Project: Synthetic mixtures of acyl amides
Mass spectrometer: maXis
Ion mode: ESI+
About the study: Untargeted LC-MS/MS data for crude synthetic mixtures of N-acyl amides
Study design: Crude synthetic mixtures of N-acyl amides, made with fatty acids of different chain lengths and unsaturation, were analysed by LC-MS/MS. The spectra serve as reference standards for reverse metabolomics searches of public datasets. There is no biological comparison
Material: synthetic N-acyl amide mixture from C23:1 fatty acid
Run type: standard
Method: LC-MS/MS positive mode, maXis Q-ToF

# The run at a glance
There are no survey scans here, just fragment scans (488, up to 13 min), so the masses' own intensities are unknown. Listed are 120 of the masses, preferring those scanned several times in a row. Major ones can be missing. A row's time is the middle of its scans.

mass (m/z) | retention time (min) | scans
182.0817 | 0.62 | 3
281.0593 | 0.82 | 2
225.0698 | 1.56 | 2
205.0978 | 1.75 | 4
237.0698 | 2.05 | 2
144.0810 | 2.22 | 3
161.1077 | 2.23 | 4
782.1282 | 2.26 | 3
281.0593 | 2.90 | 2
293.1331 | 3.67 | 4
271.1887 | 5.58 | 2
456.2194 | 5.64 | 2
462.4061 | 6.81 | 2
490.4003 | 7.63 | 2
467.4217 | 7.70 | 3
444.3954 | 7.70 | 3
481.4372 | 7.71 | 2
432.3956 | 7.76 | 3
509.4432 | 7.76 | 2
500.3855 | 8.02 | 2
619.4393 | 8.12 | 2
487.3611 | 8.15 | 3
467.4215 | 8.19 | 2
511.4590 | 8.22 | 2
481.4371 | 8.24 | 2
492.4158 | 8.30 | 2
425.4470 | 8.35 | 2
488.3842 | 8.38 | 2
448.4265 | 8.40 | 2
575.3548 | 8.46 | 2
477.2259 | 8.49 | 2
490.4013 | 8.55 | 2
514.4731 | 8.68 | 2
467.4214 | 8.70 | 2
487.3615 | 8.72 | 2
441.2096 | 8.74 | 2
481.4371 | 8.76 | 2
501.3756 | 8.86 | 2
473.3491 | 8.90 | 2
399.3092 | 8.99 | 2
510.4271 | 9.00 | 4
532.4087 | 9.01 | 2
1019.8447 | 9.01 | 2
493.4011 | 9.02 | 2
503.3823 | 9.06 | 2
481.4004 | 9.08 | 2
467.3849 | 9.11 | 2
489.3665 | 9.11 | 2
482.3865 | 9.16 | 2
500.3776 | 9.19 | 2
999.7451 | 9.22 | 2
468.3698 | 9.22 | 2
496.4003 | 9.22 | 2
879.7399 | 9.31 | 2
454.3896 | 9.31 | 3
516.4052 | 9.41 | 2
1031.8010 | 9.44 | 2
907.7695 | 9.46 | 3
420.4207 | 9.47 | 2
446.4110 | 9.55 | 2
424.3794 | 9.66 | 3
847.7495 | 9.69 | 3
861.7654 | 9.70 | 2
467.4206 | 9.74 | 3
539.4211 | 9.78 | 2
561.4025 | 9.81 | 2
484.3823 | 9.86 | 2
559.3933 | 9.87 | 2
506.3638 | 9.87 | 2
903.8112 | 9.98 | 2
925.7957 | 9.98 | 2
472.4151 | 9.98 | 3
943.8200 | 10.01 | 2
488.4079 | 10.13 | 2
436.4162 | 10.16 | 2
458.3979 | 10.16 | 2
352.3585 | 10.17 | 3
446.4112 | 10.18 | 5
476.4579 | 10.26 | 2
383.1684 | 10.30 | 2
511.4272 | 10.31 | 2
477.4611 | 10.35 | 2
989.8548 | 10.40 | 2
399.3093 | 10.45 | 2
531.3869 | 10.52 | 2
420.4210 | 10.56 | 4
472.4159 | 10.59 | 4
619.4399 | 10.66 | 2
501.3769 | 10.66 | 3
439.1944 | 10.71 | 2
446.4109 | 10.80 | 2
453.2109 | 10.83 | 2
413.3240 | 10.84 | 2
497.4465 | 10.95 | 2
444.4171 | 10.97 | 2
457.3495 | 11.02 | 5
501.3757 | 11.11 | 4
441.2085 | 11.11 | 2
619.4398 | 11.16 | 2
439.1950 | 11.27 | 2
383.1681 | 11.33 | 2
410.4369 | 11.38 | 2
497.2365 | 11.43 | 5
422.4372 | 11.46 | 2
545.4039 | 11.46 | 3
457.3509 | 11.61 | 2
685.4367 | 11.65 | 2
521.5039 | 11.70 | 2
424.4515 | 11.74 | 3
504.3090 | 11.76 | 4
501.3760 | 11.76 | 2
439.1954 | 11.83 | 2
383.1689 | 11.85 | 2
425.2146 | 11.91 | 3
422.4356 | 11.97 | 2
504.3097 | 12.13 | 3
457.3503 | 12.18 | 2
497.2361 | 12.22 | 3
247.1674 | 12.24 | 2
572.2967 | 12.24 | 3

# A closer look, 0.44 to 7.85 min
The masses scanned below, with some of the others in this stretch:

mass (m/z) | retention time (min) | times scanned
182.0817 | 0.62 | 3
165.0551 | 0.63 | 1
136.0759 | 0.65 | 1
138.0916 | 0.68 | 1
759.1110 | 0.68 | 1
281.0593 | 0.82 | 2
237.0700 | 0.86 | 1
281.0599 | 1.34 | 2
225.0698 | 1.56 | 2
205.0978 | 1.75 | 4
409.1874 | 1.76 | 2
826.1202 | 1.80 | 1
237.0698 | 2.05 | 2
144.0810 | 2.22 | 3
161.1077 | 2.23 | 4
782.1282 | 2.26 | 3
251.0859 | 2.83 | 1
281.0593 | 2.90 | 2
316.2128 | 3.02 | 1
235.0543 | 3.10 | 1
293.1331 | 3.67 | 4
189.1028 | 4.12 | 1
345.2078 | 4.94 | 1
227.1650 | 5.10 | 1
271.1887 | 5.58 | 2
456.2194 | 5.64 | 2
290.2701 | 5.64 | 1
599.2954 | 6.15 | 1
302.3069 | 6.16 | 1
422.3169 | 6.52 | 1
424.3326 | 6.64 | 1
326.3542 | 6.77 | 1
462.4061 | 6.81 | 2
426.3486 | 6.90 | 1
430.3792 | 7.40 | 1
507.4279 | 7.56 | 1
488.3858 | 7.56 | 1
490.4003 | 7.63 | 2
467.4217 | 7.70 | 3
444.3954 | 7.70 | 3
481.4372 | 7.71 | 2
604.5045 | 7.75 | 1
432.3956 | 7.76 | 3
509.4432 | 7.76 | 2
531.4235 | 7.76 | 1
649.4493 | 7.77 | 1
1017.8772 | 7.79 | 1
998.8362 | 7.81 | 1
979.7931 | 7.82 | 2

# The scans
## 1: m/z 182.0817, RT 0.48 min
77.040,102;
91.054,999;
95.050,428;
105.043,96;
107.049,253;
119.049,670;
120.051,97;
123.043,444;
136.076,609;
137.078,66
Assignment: Putatively Tyrosine (C9H11NO3, [M+H]+): c1cc(O)ccc1CC(N)C(=O)O.
Peak assignments: m/z 91.054 C7H7+ benzyl/tropylium; m/z 95.050 C6H7O+; m/z 107.049 C7H7O+ hydroxybenzyl; m/z 119.049 C8H7O+; m/z 123.043 C7H7O2+; m/z 136.076 C8H10NO+ tyrosine immonium

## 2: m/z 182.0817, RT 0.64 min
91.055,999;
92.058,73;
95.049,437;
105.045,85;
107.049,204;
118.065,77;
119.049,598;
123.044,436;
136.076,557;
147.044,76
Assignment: C9H11NO3, seen as [M+H]+. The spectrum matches Tyrosine, NC(Cc1ccc(O)cc1)C(=O)O (MSI level 2).
Peak assignments: m/z 91.055 C7H7+ benzyl/tropylium; m/z 95.049 C6H7O+; m/z 107.049 C7H7O+ hydroxybenzyl; m/z 118.065 C8H8N+; m/z 119.049 C8H7O+; m/z 123.044 C7H7O2+; m/z 136.076 C8H10NO+ tyrosine immonium; m/z 147.044 C9H7O2+

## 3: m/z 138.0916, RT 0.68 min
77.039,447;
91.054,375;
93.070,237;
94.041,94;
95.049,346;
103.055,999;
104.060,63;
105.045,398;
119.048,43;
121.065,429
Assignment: Tyramine, C8H11NO, [M+H]+, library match (level 2). SMILES NCCc1ccc(O)cc1 Could also be m-Tyramine (NCCc1cccc(O)c1).
Peak assignments: m/z 77.039 C6H5+; m/z 91.054 C7H7+; m/z 93.070 C7H9+; m/z 95.049 C6H7O+; m/z 103.055 C8H7+; m/z 121.065 C8H9O+

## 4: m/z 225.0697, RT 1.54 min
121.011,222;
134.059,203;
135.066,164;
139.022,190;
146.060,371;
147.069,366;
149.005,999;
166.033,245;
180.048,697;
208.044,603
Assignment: C10H13N2O2S+; most likely C10H12N2O2S as [M+H]+. No structure assigned. Confidence 0.93.
Peak assignments: m/z 121.011 C7H5S+; m/z 139.022 C7H7OS+; m/z 146.060 C9H8NO+; m/z 147.069 C9H9NO+•; m/z 149.005 C8H5OS+; m/z 166.033 C8H8NOS+; m/z 180.048 C9H10NOS+; m/z 208.044 C10H10NO2S+
Structure candidates for C10H12N2O2S [M+H]+, most likely first: NCCc1cc(O)c2c(c1)SCC(=O)N2 (in silico) (6%); NCCc1cc(O)c2c(c1)SC(=O)CN2 (in silico) (4%); NCCc1ccc(O)c2c1SC(C=O)N2 (3%); NCCc1ccc(O)c2c1SCC(=O)N2 (in silico) (3%); something else (84%)

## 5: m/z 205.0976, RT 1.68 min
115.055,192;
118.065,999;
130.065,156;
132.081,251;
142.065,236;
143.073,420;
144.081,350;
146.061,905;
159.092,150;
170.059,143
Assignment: [M+H]+ of Tryptophan (C11H12N2O2); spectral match. NC(Cc1c[nH]c2ccccc12)C(=O)O.
Peak assignments: m/z 115.055 C9H7+; m/z 118.065 C8H8N+; m/z 130.065 C9H8N+ indolylmethyl (quinolinium); m/z 132.081 C9H10N+; m/z 142.065 C10H8N+; m/z 143.073 C10H9N+•; m/z 144.081 C10H10N+; m/z 146.061 C9H8NO+; m/z 159.092 C10H11N2+ tryptophan immonium; m/z 170.059 C11H8NO+

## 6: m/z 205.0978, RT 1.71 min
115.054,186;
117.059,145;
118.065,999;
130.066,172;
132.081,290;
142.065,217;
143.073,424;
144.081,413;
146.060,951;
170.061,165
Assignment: Putatively Tryptophan (C11H12N2O2, [M+H]+): c1ccc2c(CC(N)C(=O)O)c[nH]c2c1 Stereochemistry is not determined.
Peak assignments: m/z 115.054 C9H7+; m/z 118.065 C8H8N+; m/z 130.066 C9H8N+ indolylmethyl (quinolinium); m/z 132.081 C9H10N+; m/z 142.065 C10H8N+; m/z 143.073 C10H9N+•; m/z 144.081 C10H10N+; m/z 146.060 C9H8NO+; m/z 170.061 C11H8NO+

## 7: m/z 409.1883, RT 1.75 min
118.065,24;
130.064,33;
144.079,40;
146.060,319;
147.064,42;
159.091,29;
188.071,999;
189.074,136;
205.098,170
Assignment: The ion is C22H25N4O4+. Confidence 0.99.
Peak assignments: m/z 146.060 C9H8NO+; m/z 188.071 C11H10NO2+; m/z 205.098 C11H13N2O2+

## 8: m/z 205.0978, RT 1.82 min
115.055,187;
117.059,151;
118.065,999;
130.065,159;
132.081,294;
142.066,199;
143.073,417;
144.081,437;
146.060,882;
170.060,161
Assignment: C11H12N2O2, seen as [M+H]+. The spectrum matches Tryptophan, NC(Cc1c[nH]c2ccccc12)C(=O)O (MSI level 2).
Peak assignments: m/z 115.055 C9H7+; m/z 118.065 C8H8N+; m/z 130.065 C9H8N+ indolylmethyl (quinolinium); m/z 132.081 C9H10N+; m/z 142.066 C10H8N+; m/z 143.073 C10H9N+•; m/z 144.081 C10H10N+; m/z 146.060 C9H8NO+; m/z 170.060 C11H8NO+

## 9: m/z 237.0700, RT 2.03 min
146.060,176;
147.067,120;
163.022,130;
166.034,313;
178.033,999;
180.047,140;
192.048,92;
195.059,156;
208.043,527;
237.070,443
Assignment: C11H13N2O2S+; most likely C11H12N2O2S as [M+H]+. No structure assigned. Confidence 0.94.
Peak assignments: m/z 146.060 C9H8NO+; m/z 163.022 C9H7OS+; m/z 178.033 C9H8NOS+; m/z 180.047 C9H10NOS+; m/z 192.048 C10H10NOS+; m/z 195.059 C9H11N2OS+; m/z 208.043 C10H10NO2S+; m/z 237.070 C11H13N2O2S+ (precursor)

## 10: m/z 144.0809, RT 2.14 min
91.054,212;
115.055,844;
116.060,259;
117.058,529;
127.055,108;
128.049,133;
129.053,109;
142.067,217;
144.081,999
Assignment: The ion is C10H10N+. Confidence 1.00. Likely class: Indoles and derivatives.
Peak assignments: m/z 91.054 C7H7+; m/z 115.055 C9H7+; m/z 117.058 C8H7N+•; m/z 127.055 C10H7+; m/z 144.081 C10H10N+ (precursor)

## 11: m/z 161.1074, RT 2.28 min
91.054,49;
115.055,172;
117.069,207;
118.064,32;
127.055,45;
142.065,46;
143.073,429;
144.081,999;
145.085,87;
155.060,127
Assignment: [M+H]+ of C10H12N2, probably Tryptamine, NCCc1c[nH]c2ccccc12. Confidence 0.83. Likely class: Indoles and derivatives.
Peak assignments: m/z 91.054 C7H7+; m/z 115.055 C9H7+; m/z 143.073 C10H9N+•; m/z 144.081 C10H10N+
Structure candidates for C10H12N2 [M+H]+, most likely first: Tryptamine, NCCc1c[nH]c2ccccc12 (83%); something else (17%)

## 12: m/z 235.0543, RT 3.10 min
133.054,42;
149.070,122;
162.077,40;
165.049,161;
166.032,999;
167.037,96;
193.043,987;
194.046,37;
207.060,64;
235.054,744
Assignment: The ion is C11H11N2O2S+. Confidence 0.96.
Peak assignments: m/z 149.070 C8H9N2O+; m/z 165.049 C8H9N2S+; m/z 166.032 C8H8NOS+; m/z 193.043 C9H9N2OS+; m/z 207.060 C10H11N2OS+; m/z 235.054 C11H11N2O2S+ (precursor)

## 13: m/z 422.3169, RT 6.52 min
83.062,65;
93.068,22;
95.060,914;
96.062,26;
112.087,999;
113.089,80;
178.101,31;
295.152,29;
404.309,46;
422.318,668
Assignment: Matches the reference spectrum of *NCCc1ncc[nH]1 with * = one 22:6 acyl chain: C27H39N3O, ion [M+H]+.
Peak assignments: m/z 95.060 C5H7N2+; m/z 112.087 C5H10N3+; m/z 422.318 C27H40N3O+ (precursor)

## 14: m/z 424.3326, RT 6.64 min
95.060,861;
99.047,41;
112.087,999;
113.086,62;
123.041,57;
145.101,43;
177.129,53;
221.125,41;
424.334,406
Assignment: C27H42N3O+; most likely C27H41N3O as [M+H]+. No structure assigned. Confidence 0.99.
Peak assignments: m/z 95.060 C5H7N2+; m/z 112.087 C5H10N3+; m/z 145.101 C11H13+; m/z 424.334 C27H42N3O+ (precursor)

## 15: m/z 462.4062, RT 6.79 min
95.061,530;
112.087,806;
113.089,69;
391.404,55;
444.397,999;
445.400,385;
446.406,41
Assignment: C28H52N3O2+; most likely C28H51N3O2 as [M+H]+. No structure assigned. Confidence 0.80.
Peak assignments: m/z 95.061 C5H7N2+; m/z 112.087 C5H10N3+; m/z 391.404 C26H51N2+; m/z 444.397 C28H50N3O+

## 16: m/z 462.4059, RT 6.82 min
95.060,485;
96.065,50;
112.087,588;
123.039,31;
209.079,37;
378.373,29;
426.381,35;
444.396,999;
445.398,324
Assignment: C28H52N3O2+; most likely C28H51N3O2 as [M+H]+. No structure assigned. Confidence 0.80.
Peak assignments: m/z 95.060 C5H7N2+; m/z 112.087 C5H10N3+; m/z 444.396 C28H50N3O+

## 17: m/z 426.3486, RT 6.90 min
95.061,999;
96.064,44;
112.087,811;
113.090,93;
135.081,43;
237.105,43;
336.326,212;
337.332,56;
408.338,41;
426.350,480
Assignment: C27H44N3O+; most likely C27H43N3O as [M+H]+. No structure assigned. Confidence 0.90.
Peak assignments: m/z 95.061 C5H7N2+; m/z 112.087 C5H10N3+; m/z 135.081 C9H11O+; m/z 408.338 C27H42N3+; m/z 426.350 C27H44N3O+ (precursor)

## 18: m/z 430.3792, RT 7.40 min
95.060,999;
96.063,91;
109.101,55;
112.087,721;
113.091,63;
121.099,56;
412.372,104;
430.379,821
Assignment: C27H48N3O+; most likely C27H47N3O as [M+H]+. No structure assigned. Confidence 1.00.
Peak assignments: m/z 95.060 C5H7N2+; m/z 109.101 C8H13+; m/z 112.087 C5H10N3+; m/z 430.379 C27H48N3O+ (precursor)
Structure candidates for C27H47N3O [M+H]+, most likely first: CCCCCCC=CCC=CCCCCCCCCCCC(=O)NCCc1ncc[nH]1 (in silico) (11%); something else (89%)

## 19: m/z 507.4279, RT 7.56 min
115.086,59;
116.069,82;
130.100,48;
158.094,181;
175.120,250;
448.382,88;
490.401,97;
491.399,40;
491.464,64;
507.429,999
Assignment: C29H55N4O3+; most likely C29H54N4O3 as [M+H]+. No structure assigned. Confidence 0.73.
Peak assignments: m/z 115.086 C5H11N2O+; m/z 175.120 C6H15N4O2+; m/z 490.401 C29H52N3O3+; m/z 507.429 C29H55N4O3+ (precursor)

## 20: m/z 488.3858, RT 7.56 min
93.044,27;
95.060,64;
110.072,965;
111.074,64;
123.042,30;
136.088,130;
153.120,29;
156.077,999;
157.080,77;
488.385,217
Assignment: Low-mass fragments fit 156.077 C6H10N3O2+, 110.072 C5H8N3+, 95.060 C5H7N2+. Often a marker: 110.072 (histidine immonium); isomers are possible. Candidate ion formulas, none certain: C29H50N3O3+, score 0.19. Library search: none.

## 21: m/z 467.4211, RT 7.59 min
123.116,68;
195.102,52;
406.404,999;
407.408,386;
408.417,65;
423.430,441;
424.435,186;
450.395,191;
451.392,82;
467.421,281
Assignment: The ion is C28H55N2O3+. Confidence 0.97.
Peak assignments: m/z 195.102 C11H15O3+; m/z 406.404 C27H52NO+; m/z 450.395 C28H52NO3+; m/z 451.392 C27H51N2O3+; m/z 467.421 C28H55N2O3+ (precursor)

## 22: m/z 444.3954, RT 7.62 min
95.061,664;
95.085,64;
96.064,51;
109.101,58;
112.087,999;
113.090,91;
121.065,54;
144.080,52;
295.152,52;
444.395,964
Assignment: C28H50N3O+; most likely C28H49N3O as [M+H]+. No structure assigned. Confidence 0.81.
Peak assignments: m/z 95.061 C5H7N2+; m/z 95.085 C7H11+; m/z 109.101 C8H13+; m/z 112.087 C5H10N3+; m/z 121.065 C8H9O+; m/z 144.080 C10H10N+; m/z 444.395 C28H50N3O+ (precursor)
Structure candidates for C28H49N3O [M+H]+, most likely first: CCCCCC=CCC=CCCCCCCCCCCCCC(=O)NCCc1ncc[nH]1 (in silico) (11%); something else (89%)

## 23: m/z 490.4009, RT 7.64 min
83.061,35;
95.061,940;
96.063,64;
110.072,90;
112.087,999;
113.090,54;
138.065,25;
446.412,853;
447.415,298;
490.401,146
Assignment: Elutes with scan 19, and the two masses fit one molecule, C29H54N4O3, as [M+H]+ there and [M+H-NH3]+ here. Without that clue: [M+H]+ of C29H51N3O3; probably His-C23:1, CCCCCCCCC=CCCCCCCCCCCCCC(=O)NC(Cc1ncc[nH]1)C(=O)O or a near isomer. Confidence 0.76. Likely class: Carboxylic acids and derivatives.
Peak assignments: m/z 95.061 C5H7N2+; m/z 110.072 C5H8N3+; m/z 112.087 C5H10N3+; m/z 446.412 C28H52N3O+; m/z 490.401 C29H52N3O3+ (precursor)

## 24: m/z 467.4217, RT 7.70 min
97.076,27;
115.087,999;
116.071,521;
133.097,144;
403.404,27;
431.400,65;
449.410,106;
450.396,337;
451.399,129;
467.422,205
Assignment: C28H55N2O3+; most likely C28H54N2O3 as [M+H]+. No structure assigned. Confidence 0.99.
Peak assignments: m/z 115.087 C5H11N2O+; m/z 116.071 C5H10NO2+; m/z 133.097 C5H13N2O2+; m/z 431.400 C28H51N2O+; m/z 449.410 C28H53N2O2+; m/z 450.396 C28H52NO3+; m/z 467.422 C28H55N2O3+ (precursor)

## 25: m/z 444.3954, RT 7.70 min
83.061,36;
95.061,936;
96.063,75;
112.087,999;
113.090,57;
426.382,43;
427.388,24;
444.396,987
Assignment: C28H50N3O+; most likely C28H49N3O as [M+H]+. No structure assigned. Confidence 0.82.
Peak assignments: m/z 95.061 C5H7N2+; m/z 112.087 C5H10N3+; m/z 444.396 C28H50N3O+ (precursor)
Structure candidates for C28H49N3O [M+H]+, most likely first: CCCCCC=CCC=CCCCCCCCCCCCCC(=O)NCCc1ncc[nH]1 (in silico) (11%); something else (89%)

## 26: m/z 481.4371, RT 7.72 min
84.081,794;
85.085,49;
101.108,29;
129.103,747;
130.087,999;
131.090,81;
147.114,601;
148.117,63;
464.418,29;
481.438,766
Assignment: C29H57N2O3+; most likely C29H56N2O3 as [M+H]+. No structure assigned. Confidence 0.99.
Peak assignments: m/z 84.081 C5H10N+; m/z 129.103 C6H13N2O+; m/z 130.087 C6H12NO2+; m/z 147.114 C6H15N2O2+; m/z 481.438 C29H57N2O3+ (precursor)

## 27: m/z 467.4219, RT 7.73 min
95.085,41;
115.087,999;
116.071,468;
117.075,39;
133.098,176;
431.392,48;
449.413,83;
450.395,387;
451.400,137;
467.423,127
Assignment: C28H55N2O3+; most likely C28H54N2O3 as [M+H]+. No structure assigned. Confidence 0.98. Likely class: Carboxylic acids and derivatives.
Peak assignments: m/z 95.085 C7H11+; m/z 115.087 C5H11N2O+; m/z 116.071 C5H10NO2+; m/z 133.098 C5H13N2O2+; m/z 449.413 C28H53N2O2+; m/z 450.395 C28H52NO3+; m/z 467.423 C28H55N2O3+ (precursor)

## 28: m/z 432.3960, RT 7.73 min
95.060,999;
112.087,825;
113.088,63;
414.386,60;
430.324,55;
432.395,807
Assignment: C27H50N3O+; most likely C27H49N3O as [M+H]+. No structure assigned. Confidence 0.99.
Peak assignments: m/z 95.060 C5H7N2+; m/z 112.087 C5H10N3+; m/z 414.386 C27H48N3+; m/z 432.395 C27H50N3O+ (precursor)
Structure candidates for C27H49N3O [M+H]+, most likely first: CCCCCCCCCCC=CCCCCCCCCCC(=O)NCCc1ncc[nH]1 (in silico) (9%); something else (91%)

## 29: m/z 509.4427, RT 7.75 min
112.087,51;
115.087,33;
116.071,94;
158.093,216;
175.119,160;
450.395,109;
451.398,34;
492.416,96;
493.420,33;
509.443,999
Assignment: The ion is C29H57N4O3+. Confidence 1.00.
Peak assignments: m/z 112.087 C5H10N3+; m/z 115.087 C5H11N2O+; m/z 116.071 C5H10NO2+; m/z 158.093 C6H12N3O2+; m/z 175.119 C6H15N4O2+; m/z 450.395 C28H52NO3+; m/z 492.416 C29H54N3O3+; m/z 509.443 C29H57N4O3+ (precursor)

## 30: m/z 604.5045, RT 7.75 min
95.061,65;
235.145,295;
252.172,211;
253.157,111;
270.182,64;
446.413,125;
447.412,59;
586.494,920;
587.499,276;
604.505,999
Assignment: Mass differences fit H2O to 586.494. Low-mass fragments fit 95.061 C5H7N2+. No confident formula. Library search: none.

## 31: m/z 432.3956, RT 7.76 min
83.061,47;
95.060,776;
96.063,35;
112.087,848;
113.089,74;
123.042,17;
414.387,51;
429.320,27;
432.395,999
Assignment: C27H50N3O+; most likely C27H49N3O as [M+H]+. No structure assigned. Confidence 0.99.
Peak assignments: m/z 83.061 C4H7N2+; m/z 95.060 C5H7N2+; m/z 112.087 C5H10N3+; m/z 414.387 C27H48N3+; m/z 432.395 C27H50N3O+ (precursor)
Structure candidates for C27H49N3O [M+H]+, most likely first: CCCCCCCCCCC=CCCCCCCCCCC(=O)NCCc1ncc[nH]1 (in silico) (9%); something else (91%)

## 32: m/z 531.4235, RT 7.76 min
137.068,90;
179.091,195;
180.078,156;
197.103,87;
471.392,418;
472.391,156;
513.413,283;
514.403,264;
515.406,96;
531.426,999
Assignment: C29H56N4NaO3+; most likely C29H56N4O3 as [M+Na]+. No structure assigned. Another ion of the same compound would help confirm this. Confidence 0.91.
Peak assignments: m/z 179.091 C6H12N4NaO+; m/z 197.103 C8H13N4O2+; m/z 471.392 C28H52N2NaO2+; m/z 472.391 C29H50N3O2+; m/z 531.426 C29H56N4NaO3+ (precursor)

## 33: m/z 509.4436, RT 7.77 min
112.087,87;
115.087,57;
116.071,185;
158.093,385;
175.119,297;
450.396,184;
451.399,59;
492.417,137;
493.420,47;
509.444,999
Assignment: Comes out with scan 32, and the two masses fit one molecule, C29H56N4O3, as [M+Na]+ there and [M+H]+ here. The ion is then C29H57N4O3+.
Peak assignments: m/z 112.087 C5H10N3+; m/z 115.087 C5H11N2O+; m/z 116.071 C5H10NO2+; m/z 158.093 C6H12N3O2+; m/z 175.119 C6H15N4O2+; m/z 450.396 C28H52NO3+; m/z 492.417 C29H54N3O3+; m/z 509.444 C29H57N4O3+ (precursor)

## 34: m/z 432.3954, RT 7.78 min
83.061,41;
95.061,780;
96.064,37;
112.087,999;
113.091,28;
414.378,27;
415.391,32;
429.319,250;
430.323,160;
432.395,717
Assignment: C27H50N3O+; most likely C27H49N3O as [M+H]+. No structure assigned. Confidence 0.99.
Peak assignments: m/z 83.061 C4H7N2+; m/z 95.061 C5H7N2+; m/z 112.087 C5H10N3+; m/z 432.395 C27H50N3O+ (precursor)
Structure candidates for C27H49N3O [M+H]+, most likely first: CCCCCCCCCCC=CCCCCCCCCCC(=O)NCCc1ncc[nH]1 (in silico) (9%); something else (91%)

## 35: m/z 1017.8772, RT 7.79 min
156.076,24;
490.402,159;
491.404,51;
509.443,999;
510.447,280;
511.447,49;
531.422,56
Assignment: Elutes with scan 32, and together they fit one molecule, C29H56N4O3, as [M+Na]+ there and [2M+H]+ here. So this ion is probably C58H113N8O6+.
Peak assignments: m/z 509.443 C29H57N4O3+

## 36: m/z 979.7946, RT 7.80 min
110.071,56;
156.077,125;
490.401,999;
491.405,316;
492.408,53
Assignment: Best ion formula, uncertain: C58H103N6O6+. Another ion of the same compound would help confirm this. Confidence 0.70.
Peak assignments: m/z 110.071 C5H8N3+; m/z 156.077 C6H10N3O2+; m/z 490.401 C29H52N3O3+

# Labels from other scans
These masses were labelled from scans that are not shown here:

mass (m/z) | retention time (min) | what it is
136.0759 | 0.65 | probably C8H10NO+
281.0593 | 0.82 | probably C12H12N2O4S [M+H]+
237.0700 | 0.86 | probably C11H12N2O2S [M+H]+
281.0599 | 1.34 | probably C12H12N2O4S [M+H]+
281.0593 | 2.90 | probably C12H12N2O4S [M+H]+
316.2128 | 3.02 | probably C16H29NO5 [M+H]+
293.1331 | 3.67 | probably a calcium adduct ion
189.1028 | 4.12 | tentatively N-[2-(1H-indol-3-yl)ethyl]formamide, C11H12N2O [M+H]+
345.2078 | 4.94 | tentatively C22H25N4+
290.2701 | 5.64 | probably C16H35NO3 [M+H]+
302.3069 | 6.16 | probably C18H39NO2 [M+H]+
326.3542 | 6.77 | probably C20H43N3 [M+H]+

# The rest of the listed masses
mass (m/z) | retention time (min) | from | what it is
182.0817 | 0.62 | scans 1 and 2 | putatively Tyrosine, C9H11NO3 [M+H]+
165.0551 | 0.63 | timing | probably [M+H-NH3]+ of the molecule that gives 182.0817 (putatively Tyrosine)
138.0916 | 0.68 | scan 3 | putatively Tyramine or an isomer, C8H11NO [M+H]+
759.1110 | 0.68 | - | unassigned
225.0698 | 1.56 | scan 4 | probably C10H12N2O2S [M+H]+
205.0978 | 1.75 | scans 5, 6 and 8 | putatively Tryptophan, C11H12N2O2 [M+H]+
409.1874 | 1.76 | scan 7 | C22H25N4O4+
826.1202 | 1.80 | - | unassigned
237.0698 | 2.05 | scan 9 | probably C11H12N2O2S [M+H]+
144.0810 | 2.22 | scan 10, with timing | probably [M+H-NH3]+ of the molecule that gives 161.1077 (likely Tryptamine)
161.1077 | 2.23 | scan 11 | likely Tryptamine, C10H12N2 [M+H]+
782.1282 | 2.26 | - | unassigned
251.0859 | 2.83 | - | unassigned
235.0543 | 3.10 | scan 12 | C11H11N2O2S+
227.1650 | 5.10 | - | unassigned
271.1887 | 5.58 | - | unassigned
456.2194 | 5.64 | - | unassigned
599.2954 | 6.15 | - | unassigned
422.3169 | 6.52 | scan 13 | probably C27H39N3O [M+H]+
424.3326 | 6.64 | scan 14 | probably C27H41N3O [M+H]+
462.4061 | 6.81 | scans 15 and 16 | probably C28H51N3O2 [M+H]+
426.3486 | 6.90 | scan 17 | probably C27H43N3O [M+H]+
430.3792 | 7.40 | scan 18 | probably C27H47N3O [M+H]+
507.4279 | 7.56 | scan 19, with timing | probably [M+NH4]+ of the molecule that gives 490.4003 (likely His-C23:1 or an isomer)
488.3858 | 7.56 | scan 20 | unassigned
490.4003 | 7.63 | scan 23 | likely His-C23:1 or an isomer, C29H51N3O3 [M+H]+
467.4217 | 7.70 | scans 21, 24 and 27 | probably C28H54N2O3 [M+H]+
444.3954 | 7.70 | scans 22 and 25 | probably C28H49N3O [M+H]+
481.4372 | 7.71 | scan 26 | probably C29H56N2O3 [M+H]+
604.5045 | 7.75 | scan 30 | unassigned
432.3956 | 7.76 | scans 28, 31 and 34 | probably C27H49N3O [M+H]+
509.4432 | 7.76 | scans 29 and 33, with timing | probably [M+H]+ of the molecule that gives 531.4235 (C29H56N4O3)
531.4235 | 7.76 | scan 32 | probably C29H56N4O3 [M+Na]+
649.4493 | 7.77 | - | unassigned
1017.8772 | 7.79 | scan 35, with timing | probably [2M+H]+ of the molecule that gives 531.4235 (C29H56N4O3)
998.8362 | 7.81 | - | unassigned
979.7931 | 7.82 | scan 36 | tentatively C58H103N6O6+

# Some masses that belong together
- At 0.62 min, 2 masses probably come from one molecule, putatively Tyrosine (C9H11NO3): 182.0817 [M+H]+ and 165.0551 [M+H-NH3]+.
- At 2.23 min, 2 masses probably come from one molecule, likely Tryptamine (C10H12N2): 161.1077 [M+H]+ and 144.0810 [M+H-NH3]+.
- At 7.63 min, 2 masses probably come from one molecule, likely His-C23:1 or an isomer (C29H51N3O3): 490.4003 [M+H]+ and 507.4279 [M+NH4]+.
- At 7.76 min, 3 masses probably come from one molecule, C29H56N4O3: 531.4235 [M+Na]+, 509.4432 [M+H]+ and 1017.8772 [2M+H]+.